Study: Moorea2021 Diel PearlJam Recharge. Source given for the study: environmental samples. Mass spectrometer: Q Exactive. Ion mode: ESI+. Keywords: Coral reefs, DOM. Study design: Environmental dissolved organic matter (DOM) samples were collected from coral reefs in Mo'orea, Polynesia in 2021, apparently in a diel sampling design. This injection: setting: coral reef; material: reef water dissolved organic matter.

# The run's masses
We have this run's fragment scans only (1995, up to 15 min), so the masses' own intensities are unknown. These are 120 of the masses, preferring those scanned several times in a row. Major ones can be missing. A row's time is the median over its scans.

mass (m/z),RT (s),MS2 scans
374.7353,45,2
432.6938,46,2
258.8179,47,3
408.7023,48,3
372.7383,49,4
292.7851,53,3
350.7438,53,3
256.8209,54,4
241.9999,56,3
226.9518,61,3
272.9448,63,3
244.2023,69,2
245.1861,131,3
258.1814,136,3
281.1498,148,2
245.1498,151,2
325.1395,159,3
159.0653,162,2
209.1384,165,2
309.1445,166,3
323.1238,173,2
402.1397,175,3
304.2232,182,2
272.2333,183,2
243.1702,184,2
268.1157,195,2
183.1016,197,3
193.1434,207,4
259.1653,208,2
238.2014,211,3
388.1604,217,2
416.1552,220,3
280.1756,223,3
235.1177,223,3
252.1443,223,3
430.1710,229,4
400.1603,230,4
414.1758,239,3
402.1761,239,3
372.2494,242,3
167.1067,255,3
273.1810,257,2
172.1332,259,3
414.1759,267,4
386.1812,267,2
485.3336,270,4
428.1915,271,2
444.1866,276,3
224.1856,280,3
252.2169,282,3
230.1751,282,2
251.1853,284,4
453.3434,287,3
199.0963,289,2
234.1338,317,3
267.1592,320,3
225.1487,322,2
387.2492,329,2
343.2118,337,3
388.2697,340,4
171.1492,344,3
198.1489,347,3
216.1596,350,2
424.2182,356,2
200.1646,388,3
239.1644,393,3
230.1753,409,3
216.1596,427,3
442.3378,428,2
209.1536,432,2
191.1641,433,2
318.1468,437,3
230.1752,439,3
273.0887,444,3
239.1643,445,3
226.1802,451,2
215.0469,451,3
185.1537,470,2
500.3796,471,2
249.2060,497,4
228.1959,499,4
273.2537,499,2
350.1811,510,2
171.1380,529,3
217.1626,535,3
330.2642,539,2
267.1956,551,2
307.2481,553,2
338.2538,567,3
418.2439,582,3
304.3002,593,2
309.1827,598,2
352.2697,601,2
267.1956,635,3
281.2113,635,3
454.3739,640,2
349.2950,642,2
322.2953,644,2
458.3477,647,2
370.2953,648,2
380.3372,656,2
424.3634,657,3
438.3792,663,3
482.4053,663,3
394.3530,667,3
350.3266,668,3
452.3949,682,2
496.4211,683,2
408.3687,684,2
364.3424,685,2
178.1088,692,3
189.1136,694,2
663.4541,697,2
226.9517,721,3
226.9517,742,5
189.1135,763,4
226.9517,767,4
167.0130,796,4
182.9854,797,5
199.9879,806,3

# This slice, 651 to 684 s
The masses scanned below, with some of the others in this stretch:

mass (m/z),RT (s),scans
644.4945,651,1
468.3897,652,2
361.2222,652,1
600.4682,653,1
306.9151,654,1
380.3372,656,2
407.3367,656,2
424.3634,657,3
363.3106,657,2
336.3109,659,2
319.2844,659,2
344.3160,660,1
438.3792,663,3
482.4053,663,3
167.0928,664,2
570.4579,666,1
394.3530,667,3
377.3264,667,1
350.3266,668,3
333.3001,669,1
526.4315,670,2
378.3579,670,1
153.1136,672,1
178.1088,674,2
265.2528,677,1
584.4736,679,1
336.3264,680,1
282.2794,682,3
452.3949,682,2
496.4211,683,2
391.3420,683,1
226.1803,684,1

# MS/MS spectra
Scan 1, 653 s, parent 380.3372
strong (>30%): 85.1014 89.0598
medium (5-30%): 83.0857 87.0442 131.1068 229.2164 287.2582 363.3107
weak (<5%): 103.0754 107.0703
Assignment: 3,6,9,12-Tetraoxatetracosan-1-ol, CCCCCCCCCCCCOCCOCCOCCOCCO or a close isomer (C20H42O5, [M+NH4]+). Confidence 0.92. Class: Organooxygen compounds.
Peak assignments:
- 83.0857 C6H11+
- 85.1014 C6H13+
- 87.0442 C4H7O2+
- 107.0703 C4H11O3+
- 131.1068 C7H15O2+
- 287.2582 C17H35O3+
- 363.3107 C20H43O5+ (NH3 lost)
Ranked candidates for C20H42O5 [M+NH4]+:
- 3,6,9,12-Tetraoxatetracosan-1-ol, CCCCCCCCCCCCOCCOCCOCCOCCO 0.33
- CCCCCCCCCCOCCOCCOCC(C)OCC(C)O (in silico) 0.07
- something else 0.60

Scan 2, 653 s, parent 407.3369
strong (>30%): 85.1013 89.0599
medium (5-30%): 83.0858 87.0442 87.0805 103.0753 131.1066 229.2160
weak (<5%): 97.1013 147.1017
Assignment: C22H47O6+; most likely C22H46O6 as [M+H]+. No structure assigned. Confidence 0.97.
Peak assignments:
- 83.0858 C6H11+
- 85.1013 C6H13+
- 87.0442 C4H7O2+
- 87.0805 C5H11O+
- 97.1013 C7H13+
- 103.0753 C5H11O2+
- 131.1066 C7H15O2+
- 147.1017 C7H15O3+
- 229.2160 C14H29O2+

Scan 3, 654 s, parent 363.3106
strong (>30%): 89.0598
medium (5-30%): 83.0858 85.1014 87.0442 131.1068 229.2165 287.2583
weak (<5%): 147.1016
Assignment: Appears at about the same time as scan 1, and the two masses fit one molecule, C20H42O5, as [M+NH4]+ there and [M+H]+ here. So this ion is probably C20H43O5+.
Peak assignments:
- 83.0858 C6H11+
- 85.1014 C6H13+
- 87.0442 C4H7O2+
- 131.1068 C7H15O2+
- 229.2165 C14H29O2+
- 287.2583 C17H35O3+ (C3H8O2 lost)

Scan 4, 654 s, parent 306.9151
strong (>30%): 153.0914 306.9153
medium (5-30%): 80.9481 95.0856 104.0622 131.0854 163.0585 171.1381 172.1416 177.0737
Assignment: Low-mass fragments fit 95.0856 C7H11+.

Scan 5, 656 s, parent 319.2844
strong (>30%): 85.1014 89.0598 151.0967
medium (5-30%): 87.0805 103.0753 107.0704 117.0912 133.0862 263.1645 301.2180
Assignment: C18H39O4+; most likely C18H38O4 as [M+H]+. No structure assigned. Confidence 0.95.
Peak assignments:
- 85.1014 C6H13+
- 87.0805 C5H11O+
- 103.0753 C5H11O2+
- 107.0704 C4H11O3+
- 117.0912 C6H13O2+
- 151.0967 C6H15O4+
Ranked candidates for C18H38O4 [M+H]+:
- Triethylene Glycol Monododecyl Ether, CCCCCCCCCCCCOCCOCCOCCO 0.18
- 2-[2-[2-(3-methylundecoxy)ethoxy]ethoxy]ethanol, CCCCCCCCC(C)CCOCCOCCOCCO 0.04
- something else 0.78

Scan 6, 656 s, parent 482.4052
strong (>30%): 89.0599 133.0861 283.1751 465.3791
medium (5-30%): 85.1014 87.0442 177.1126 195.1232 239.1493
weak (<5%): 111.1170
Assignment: C25H56NO7+; most likely C25H52O7 as [M+NH4]+. No structure assigned. Confidence 0.98.
Peak assignments:
- 85.1014 C6H13+
- 87.0442 C4H7O2+
- 111.1170 C8H15+
- 195.1232 C8H19O5+
- 239.1493 C10H23O6+
- 283.1751 C12H27O7+
- 465.3791 C25H53O7+ (NH3 lost)

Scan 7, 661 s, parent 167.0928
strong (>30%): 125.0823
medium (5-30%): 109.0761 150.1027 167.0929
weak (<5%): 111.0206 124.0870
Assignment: C7H11N4O+; most likely C7H10N4O as [M+H]+. No structure assigned. Confidence 0.95.
Peak assignments:
- 109.0761 C6H9N2+ (CH2N2O lost)
- 125.0823 C5H9N4+ (C2H2O lost)
- 167.0929 C7H11N4O+ (precursor)
Ranked candidates for C7H10N4O [M+H]+:
- CC(=O)Nc1nc(C)nc(C)n1 (in silico) 0.06
- CC(=O)Nc1nnc(C)c(C)n1 (in silico) 0.05
- N-[6-(methylamino)pyrimidin-4-yl]acetamide, CNc1cc(NC(C)=O)ncn1 0.04
- something else 0.85

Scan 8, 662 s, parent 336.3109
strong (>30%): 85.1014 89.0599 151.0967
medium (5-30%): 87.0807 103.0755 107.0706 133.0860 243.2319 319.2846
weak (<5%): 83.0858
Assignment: Appears at about the same time as scan 5, and together they fit one molecule, C18H38O4, as [M+H]+ there and [M+NH4]+ here. Likely Triethylene Glycol Monododecyl Ether, CCCCCCCCCCCCOCCOCCOCCO or a close isomer (C18H38O4, [M+NH4]+). Confidence 0.72.
Peak assignments:
- 83.0858 C6H11+
- 85.1014 C6H13+
- 87.0807 C5H11O+
- 103.0755 C5H11O2+
- 107.0706 C4H11O3+
- 151.0967 C6H15O4+
- 243.2319 C15H31O2+
- 319.2846 C18H39O4+ (NH3 lost)

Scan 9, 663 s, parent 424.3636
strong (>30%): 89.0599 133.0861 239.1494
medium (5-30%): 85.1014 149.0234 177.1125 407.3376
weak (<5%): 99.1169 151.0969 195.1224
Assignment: Appears at about the same time as scan 2, and the two masses fit one molecule, C22H46O6, as [M+H]+ there and [M+NH4]+ here. Likely Laureth-5, CCCCCCCCCCCCOCCOCCOCCOCCOCCO or a close isomer (C22H46O6, [M+NH4]+). Confidence 0.80.
Peak assignments:
- 85.1014 C6H13+
- 99.1169 C7H15+
- 151.0969 C6H15O4+
- 195.1224 C8H19O5+
- 239.1494 C10H23O6+
- 407.3376 C22H47O6+ (NH3 lost)

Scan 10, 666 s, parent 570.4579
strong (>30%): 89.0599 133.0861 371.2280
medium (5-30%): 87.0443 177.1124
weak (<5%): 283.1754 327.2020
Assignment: C29H64NO9+; most likely C29H60O9 as [M+NH4]+. No structure assigned. Confidence 0.96.
Peak assignments:
- 87.0443 C4H7O2+
- 89.0599 C4H9O2+
- 133.0861 C6H13O3+
- 177.1124 C8H17O4+
- 283.1754 C12H27O7+
- 371.2280 C16H35O9+
Ranked candidates for C29H60O9 [M+NH4]+:
- CCCCCCCCCCCC(C)OCCOCCOCCOCCOCCOCCOCCOCCO 0.26
- CCCCCCCCCCCCCOCCOCCOCCOCCOCCOCCOCCOCCO 0.14
- CCCCCCCCCCC(CC)OCCOCCOCCOCCOCCOCCOCCOCCO (in silico) 0.04
- CCCCCCC(CCCCCC)OCCOCCOCCOCCOCCOCCOCCOCCO (in silico) 0.03
- something else 0.53

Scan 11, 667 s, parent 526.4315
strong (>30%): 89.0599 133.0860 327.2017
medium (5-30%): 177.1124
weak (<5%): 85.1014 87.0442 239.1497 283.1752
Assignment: C27H60NO8+; most likely C27H56O8 as [M+NH4]+. No structure assigned. Confidence 0.99.
Peak assignments:
- 327.2017 C14H31O8+
Ranked candidates for C27H56O8 [M+NH4]+:
- CCCCCCCCCCCCCOCCOCCOCCOCCOCCOCCOCCO 0.19
- CCCCCCCCCCCC(C)OCCOCCOCCOCCOCCOCCOCCO (in silico) 0.10
- something else 0.71

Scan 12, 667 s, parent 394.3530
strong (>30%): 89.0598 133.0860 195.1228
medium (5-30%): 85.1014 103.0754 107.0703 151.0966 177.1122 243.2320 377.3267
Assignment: C21H48NO5+; most likely C21H44O5 as [M+NH4]+. No structure assigned. Confidence 0.96.
Peak assignments:
- 85.1014 C6H13+
- 103.0754 C5H11O2+
- 107.0703 C4H11O3+
- 151.0966 C6H15O4+
- 195.1228 C8H19O5+
- 377.3267 C21H45O5+ (NH3 lost)
Ranked candidates for C21H44O5 [M+NH4]+:
- 2-[2-[2-(2-tridecoxyethoxy)ethoxy]ethoxy]ethanol, CCCCCCCCCCCCCOCCOCCOCCOCCO 0.13
- 2-[2-[2-(2-tridecan-7-yloxyethoxy)ethoxy]ethoxy]ethanol, CCCCCCC(CCCCCC)OCCOCCOCCOCCO 0.06
- CCCCCCCCCCCC(C)OCCOCCOCCOCCO (in silico) 0.04
- something else 0.77

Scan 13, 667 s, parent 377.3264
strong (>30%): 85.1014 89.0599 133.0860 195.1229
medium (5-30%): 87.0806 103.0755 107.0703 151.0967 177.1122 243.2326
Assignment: Elutes with scan 12, and together they fit one molecule, C21H44O5, as [M+NH4]+ there and [M+H]+ here. That would make the ion C21H45O5+.
Peak assignments:
- 85.1014 C6H13+
- 87.0806 C5H11O+
- 103.0755 C5H11O2+
- 107.0703 C4H11O3+
- 151.0967 C6H15O4+
- 195.1229 C8H19O5+
- 243.2326 C15H31O2+
Ranked candidates for C21H44O5 [M+H]+:
- 2-[2-[2-(2-tridecoxyethoxy)ethoxy]ethoxy]ethanol, CCCCCCCCCCCCCOCCOCCOCCOCCO 0.43
- 2-[2-[2-[2-(11-methyldodecoxy)ethoxy]ethoxy]ethoxy]ethanol, CC(C)CCCCCCCCCCOCCOCCOCCOCCO 0.05
- something else 0.52

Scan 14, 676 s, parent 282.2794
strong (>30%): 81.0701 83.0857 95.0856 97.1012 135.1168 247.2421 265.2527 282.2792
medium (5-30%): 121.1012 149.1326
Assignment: A weak lead: FA 18:1 amide, C18H35NO, [M+H]+. Confidence 0.64.
Peak assignments:
- 81.0701 C6H9+
- 83.0857 C6H11+
- 95.0856 C7H11+
- 97.1012 C7H13+
- 121.1012 C9H13+
- 135.1168 C10H15+
- 149.1326 C11H17+
- 247.2421 C18H31+ (H2O + NH3 lost)
- 265.2527 C18H33O+ (NH3 lost)
- 282.2792 C18H36NO+ (precursor)

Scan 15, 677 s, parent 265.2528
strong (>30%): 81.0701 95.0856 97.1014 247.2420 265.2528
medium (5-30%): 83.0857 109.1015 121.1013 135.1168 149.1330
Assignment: Elutes with scan 14, and together they fit one molecule, C18H35NO, as [M+H]+ there and [M+H-NH3]+ here. That would make the ion C18H33O+.
Peak assignments:
- 81.0701 C6H9+
- 83.0857 C6H11+
- 95.0856 C7H11+
- 97.1014 C7H13+
- 109.1015 C8H13+
- 121.1013 C9H13+
- 135.1168 C10H15+
- 149.1330 C11H17+
- 247.2420 C18H31+ (H2O lost)
- 265.2528 C18H33O+ (precursor)

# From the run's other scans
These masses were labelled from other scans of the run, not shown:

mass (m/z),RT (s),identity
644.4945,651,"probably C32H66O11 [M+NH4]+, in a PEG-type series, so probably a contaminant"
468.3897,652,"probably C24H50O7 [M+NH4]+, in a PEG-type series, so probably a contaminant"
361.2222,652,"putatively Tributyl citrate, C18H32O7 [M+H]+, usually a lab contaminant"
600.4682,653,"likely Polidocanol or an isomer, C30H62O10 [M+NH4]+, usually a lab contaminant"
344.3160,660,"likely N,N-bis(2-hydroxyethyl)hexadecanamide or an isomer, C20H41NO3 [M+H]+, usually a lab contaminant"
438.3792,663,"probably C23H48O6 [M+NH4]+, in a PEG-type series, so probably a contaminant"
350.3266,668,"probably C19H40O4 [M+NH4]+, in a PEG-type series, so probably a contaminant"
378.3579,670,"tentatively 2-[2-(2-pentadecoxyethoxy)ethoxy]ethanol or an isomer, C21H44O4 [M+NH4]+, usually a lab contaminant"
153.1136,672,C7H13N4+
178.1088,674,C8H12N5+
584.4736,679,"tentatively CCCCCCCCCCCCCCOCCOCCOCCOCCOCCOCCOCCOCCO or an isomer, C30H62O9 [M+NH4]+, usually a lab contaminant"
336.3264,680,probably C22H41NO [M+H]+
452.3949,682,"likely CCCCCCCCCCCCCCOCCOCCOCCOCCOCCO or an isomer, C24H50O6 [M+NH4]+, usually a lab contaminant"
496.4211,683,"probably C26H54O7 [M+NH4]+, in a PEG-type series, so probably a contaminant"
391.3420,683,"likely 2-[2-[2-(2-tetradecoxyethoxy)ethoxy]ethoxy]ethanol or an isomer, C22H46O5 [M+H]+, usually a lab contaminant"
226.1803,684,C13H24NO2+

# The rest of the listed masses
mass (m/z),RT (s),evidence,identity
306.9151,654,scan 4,unknown
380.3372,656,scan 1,"3,6,9,12-Tetraoxatetracosan-1-ol or an isomer, C20H42O5 [M+NH4]+, usually a lab contaminant"
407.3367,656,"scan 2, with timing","probably [M+H]+ of the molecule that gives 424.3634 (likely Laureth-5 or an isomer), usually a lab contaminant"
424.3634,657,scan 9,"likely Laureth-5 or an isomer, C22H46O6 [M+NH4]+, usually a lab contaminant"
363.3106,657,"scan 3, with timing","probably [M+H]+ of the molecule that gives 380.3372 (3,6,9,12-Tetraoxatetracosan-1-ol or an isomer), usually a lab contaminant"
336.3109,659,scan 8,"likely Triethylene Glycol Monododecyl Ether or an isomer, C18H38O4 [M+NH4]+, usually a lab contaminant"
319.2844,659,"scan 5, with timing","probably [M+H]+ of the molecule that gives 336.3109 (likely Triethylene Glycol Monododecyl Ether or an isomer), usually a lab contaminant"
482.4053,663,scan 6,"probably C25H52O7 [M+NH4]+, in a PEG-type series, so probably a contaminant"
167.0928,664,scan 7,probably C7H10N4O [M+H]+
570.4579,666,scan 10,"probably C29H60O9 [M+NH4]+, in a PEG-type series, so probably a contaminant"
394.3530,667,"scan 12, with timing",probably [M+NH4]+ of the molecule that gives 377.3264 (C21H44O5)
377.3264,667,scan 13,probably C21H44O5 [M+H]+
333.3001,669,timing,"probably [M+H]+ of the molecule that gives 350.3266 (C19H40O4), in a PEG-type series, so probably a contaminant"
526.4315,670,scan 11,"probably C27H56O8 [M+NH4]+, in a PEG-type series, so probably a contaminant"
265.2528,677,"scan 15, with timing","probably [M+H-NH3]+ of the molecule that gives 282.2794 (tentatively FA 18:1 amide), usually a lab contaminant"
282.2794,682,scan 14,"tentatively FA 18:1 amide, C18H35NO [M+H]+, usually a lab contaminant"

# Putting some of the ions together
- At 656 s, 2 masses probably come from one molecule, 3,6,9,12-Tetraoxatetracosan-1-ol or an isomer (C20H42O5), usually a lab contaminant: 380.3372 [M+NH4]+ and 363.3106 [M+H]+.
- At 657 s, 2 masses probably come from one molecule, likely Laureth-5 or an isomer (C22H46O6), usually a lab contaminant: 424.3634 [M+NH4]+ and 407.3367 [M+H]+.
- At 659 s, 2 masses probably come from one molecule, likely Triethylene Glycol Monododecyl Ether or an isomer (C18H38O4), usually a lab contaminant: 336.3109 [M+NH4]+ and 319.2844 [M+H]+.
- At 667 s, 2 masses probably come from one molecule, C21H44O5: 377.3264 [M+H]+ and 394.3530 [M+NH4]+.
- At 668 s, 2 masses probably come from one molecule, C19H40O4, in a PEG-type series, so probably a contaminant: 350.3266 [M+NH4]+ and 333.3001 [M+H]+.
- At 682 s, 2 masses probably come from one molecule, tentatively FA 18:1 amide (C18H35NO), usually a lab contaminant: 282.2794 [M+H]+ and 265.2528 [M+H-NH3]+.